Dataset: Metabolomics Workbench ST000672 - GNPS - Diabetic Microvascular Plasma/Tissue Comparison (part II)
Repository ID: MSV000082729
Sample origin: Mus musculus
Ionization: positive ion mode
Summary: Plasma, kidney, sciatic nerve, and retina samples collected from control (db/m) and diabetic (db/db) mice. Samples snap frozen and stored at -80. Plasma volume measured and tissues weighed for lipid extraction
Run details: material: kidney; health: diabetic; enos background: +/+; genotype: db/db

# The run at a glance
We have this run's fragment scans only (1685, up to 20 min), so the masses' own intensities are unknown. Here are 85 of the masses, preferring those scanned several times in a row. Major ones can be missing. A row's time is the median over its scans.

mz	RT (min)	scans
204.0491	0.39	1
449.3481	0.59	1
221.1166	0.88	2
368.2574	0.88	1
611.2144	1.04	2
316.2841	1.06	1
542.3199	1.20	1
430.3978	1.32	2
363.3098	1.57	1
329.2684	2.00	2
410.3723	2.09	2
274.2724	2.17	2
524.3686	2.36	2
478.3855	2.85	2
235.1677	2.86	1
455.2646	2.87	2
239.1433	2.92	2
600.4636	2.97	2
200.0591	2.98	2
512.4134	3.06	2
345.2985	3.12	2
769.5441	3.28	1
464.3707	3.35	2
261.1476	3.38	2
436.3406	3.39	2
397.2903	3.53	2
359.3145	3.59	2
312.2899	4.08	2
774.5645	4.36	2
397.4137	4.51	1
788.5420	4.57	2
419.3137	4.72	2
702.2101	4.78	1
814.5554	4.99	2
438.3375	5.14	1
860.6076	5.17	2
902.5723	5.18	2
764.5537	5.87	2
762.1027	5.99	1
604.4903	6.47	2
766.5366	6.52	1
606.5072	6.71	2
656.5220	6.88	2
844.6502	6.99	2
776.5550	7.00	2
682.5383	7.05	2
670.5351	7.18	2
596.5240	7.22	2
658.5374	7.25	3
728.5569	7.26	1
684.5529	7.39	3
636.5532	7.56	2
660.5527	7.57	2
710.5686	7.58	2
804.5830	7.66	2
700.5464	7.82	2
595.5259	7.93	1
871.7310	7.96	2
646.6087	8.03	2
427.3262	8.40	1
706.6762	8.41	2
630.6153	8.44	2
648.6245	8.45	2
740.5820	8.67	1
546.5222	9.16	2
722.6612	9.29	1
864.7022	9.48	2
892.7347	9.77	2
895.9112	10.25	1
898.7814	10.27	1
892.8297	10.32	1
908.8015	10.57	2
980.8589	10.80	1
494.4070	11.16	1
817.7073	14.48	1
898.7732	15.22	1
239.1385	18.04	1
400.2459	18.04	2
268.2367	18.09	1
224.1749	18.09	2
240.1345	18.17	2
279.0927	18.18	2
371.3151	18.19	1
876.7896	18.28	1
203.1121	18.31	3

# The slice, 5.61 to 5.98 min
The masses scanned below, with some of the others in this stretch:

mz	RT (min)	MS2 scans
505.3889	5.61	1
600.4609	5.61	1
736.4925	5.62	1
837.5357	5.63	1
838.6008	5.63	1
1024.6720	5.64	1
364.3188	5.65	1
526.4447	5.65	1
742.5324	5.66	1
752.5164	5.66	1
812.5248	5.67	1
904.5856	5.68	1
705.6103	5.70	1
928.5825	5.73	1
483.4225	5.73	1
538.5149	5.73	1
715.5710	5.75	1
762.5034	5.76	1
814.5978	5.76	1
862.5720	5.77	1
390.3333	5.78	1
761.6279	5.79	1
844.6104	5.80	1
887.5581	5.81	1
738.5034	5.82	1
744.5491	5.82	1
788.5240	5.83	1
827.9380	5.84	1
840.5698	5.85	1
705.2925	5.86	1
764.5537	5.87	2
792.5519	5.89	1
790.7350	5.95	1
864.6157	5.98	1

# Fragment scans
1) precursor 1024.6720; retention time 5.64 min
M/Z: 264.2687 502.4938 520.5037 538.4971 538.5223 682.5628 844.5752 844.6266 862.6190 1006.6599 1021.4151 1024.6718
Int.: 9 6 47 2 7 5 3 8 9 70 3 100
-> Best ion formula, uncertain: C52H98NO18+. This scan alone may not settle the call.

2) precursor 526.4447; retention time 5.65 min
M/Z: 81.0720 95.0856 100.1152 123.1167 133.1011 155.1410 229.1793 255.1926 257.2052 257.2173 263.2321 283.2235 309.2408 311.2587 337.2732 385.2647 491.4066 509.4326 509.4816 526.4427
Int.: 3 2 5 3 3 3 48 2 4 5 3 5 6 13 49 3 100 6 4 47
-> DG 10:0_18:2, C31H56O5, [M+NH4]+; diacylglycerol by its class-specific fragments.
Fragment ions:
m/z 229.1793 C13H25O3+
m/z 309.2408 C19H33O3+
m/z 311.2587 C19H35O3+
m/z 337.2732 C21H37O3+
m/z 491.4066 C31H55O4+ (H2O + NH3 lost)
m/z 526.4427 C31H60NO5+ precursor

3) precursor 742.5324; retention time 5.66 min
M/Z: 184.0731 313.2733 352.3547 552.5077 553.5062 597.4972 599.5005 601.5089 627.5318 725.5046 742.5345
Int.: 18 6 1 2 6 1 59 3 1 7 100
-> Best ion formula, uncertain: C41H77NO8P+. Estimated probability 0.89. Class: Glycerophospholipids.
Fragment ions:
m/z 184.0731 C5H15NO4P+
m/z 313.2733 C19H37O3+
m/z 599.5005 C39H67O4+
m/z 742.5345 C41H77NO8P+ precursor

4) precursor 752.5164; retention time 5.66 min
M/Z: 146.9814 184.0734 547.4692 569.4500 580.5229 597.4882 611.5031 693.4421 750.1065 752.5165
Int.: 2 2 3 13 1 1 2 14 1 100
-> Composition C40H76NNaO8P+; not identified further. Estimated probability 0.98. Class: Glycerophospholipids.
Fragment ions:
m/z 146.9814 C2H5NaO4P+
m/z 752.5165 C40H76NNaO8P+ precursor

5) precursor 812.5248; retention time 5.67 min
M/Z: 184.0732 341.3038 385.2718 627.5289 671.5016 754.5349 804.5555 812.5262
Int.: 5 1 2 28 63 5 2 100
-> Best ion formula, uncertain: C47H75NO8P+.

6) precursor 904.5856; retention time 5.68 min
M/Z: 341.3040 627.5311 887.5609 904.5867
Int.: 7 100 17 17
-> C47H87NO13P+; most likely C47H83O13P as [M+NH4]+. No structure assigned. Estimated probability 0.99.
Fragment ions:
m/z 341.3040 C21H41O3+
m/z 627.5311 C41H71O4+
m/z 887.5609 C47H84O13P+ (NH3 lost)
m/z 904.5867 C47H87NO13P+ precursor

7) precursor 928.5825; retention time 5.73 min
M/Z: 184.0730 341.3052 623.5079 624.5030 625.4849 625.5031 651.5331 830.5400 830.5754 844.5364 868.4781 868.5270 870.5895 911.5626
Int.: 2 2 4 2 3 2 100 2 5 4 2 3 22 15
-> Composition C49H87NO13P+; not identified further. Estimated probability 1.00.
Fragment ions:
m/z 911.5626 C49H84O13P+ (NH3 lost)

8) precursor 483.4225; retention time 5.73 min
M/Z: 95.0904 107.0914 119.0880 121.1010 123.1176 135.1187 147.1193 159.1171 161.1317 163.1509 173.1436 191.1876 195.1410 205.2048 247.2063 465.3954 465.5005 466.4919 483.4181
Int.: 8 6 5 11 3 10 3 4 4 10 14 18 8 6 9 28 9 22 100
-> Low-mass fragments fit 161.1317 C12H17+, 159.1171 C12H15+, 123.1176 C9H15+, 121.1010 C9H13+.

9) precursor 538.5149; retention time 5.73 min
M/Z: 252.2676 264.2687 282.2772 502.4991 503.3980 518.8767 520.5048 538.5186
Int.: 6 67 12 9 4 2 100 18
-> The fragments point to ceramide: Cer 18:1;O2/16:0, C34H67NO3, [M+H]+.
Fragment ions:
m/z 252.2676 C17H34N+
m/z 264.2687 C18H34N+
m/z 502.4991 C34H64NO+ (2 H2O lost)
m/z 538.5186 C34H68NO3+ precursor

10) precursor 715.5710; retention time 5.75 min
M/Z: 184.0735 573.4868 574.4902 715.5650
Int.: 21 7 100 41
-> Best ion formula, uncertain: C40H80N2O6P+.

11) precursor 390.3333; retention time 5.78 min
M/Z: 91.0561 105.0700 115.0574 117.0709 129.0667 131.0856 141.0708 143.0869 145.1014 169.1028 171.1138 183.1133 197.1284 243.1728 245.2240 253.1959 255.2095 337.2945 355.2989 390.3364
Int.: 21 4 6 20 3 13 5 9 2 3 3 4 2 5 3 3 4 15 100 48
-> Precursor loses H2O + NH3 to 355.2989. Low-mass fragments fit 141.0708 C11H9+, 131.0856 C10H11+, 117.0709 C9H9+. Ranked ion formulas (unconfirmed): C25H44NO2+, score 0.39.

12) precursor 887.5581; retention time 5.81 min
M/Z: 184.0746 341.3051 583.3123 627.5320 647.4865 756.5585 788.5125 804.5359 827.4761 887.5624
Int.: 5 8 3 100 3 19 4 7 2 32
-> A weak lead: PI 38:4, C47H83O13P, [M+H]+. Estimated probability 0.58.
Fragment ions:
m/z 341.3051 C21H41O3+
m/z 627.5320 C41H71O4+
m/z 887.5624 C47H84O13P+ precursor

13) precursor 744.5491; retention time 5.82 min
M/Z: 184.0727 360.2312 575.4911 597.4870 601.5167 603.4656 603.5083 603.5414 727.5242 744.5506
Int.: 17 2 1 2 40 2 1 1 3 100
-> Best ion formula, uncertain: C41H79NO8P+. Estimated probability 0.77. Class: Glycerophospholipids.
Fragment ions:
m/z 184.0727 C5H15NO4P+
m/z 601.5167 C39H69O4+
m/z 727.5242 C41H76O8P+ (NH3 lost)
m/z 744.5506 C41H79NO8P+ precursor

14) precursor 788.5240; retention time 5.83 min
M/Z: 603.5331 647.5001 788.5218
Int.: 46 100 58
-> Composition C45H75NO8P+; not identified further.

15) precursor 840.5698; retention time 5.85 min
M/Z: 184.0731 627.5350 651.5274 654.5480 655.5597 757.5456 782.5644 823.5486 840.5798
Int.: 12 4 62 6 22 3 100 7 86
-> Composition C46H83NO10P+; not identified further.

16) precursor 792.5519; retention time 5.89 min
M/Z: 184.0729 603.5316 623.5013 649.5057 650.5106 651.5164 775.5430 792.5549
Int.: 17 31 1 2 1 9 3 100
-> Best ion formula, uncertain: C45H79NO8P+. This scan alone may not settle the call. Estimated probability 0.77.
Fragment ions:
m/z 184.0729 C5H15NO4P+
m/z 603.5316 C39H71O4+
m/z 792.5549 C45H79NO8P+ precursor

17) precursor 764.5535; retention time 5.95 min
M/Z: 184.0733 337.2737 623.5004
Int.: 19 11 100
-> Best ion formula, uncertain: C44H79NO7P+. This scan alone may not settle the call. Estimated probability 0.50.
Fragment ions:
m/z 184.0733 C5H15NO4P+
m/z 337.2737 C21H37O3+

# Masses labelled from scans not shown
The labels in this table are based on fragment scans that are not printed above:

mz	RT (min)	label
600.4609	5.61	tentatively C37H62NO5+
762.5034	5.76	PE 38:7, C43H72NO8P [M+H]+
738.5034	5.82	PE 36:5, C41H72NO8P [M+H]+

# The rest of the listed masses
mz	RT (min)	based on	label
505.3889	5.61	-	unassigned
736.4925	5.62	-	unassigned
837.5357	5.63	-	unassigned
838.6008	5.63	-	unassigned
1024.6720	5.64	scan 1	tentatively C52H98NO18+
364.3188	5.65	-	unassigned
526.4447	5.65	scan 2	DG 10:0_18:2, C31H56O5 [M+NH4]+
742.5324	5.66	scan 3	tentatively C41H77NO8P+
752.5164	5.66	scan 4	C40H76NNaO8P+
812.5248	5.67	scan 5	tentatively C47H75NO8P+
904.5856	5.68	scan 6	probably C47H83O13P [M+NH4]+
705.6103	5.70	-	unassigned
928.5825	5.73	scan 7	C49H87NO13P+
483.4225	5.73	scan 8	unassigned
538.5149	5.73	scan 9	Cer 18:1;O2/16:0, C34H67NO3 [M+H]+
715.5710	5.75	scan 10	tentatively C40H80N2O6P+
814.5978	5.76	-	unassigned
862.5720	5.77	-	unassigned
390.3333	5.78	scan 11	unassigned
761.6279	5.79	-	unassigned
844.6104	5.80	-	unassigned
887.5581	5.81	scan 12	tentatively PI 38:4, C47H83O13P [M+H]+
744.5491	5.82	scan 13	tentatively C41H79NO8P+
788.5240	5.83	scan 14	probably C45H75NO8P+
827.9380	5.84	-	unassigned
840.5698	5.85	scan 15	probably C46H83NO10P+
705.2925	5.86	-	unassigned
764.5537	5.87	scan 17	tentatively C44H79NO7P+
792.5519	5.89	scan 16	tentatively C45H79NO8P+
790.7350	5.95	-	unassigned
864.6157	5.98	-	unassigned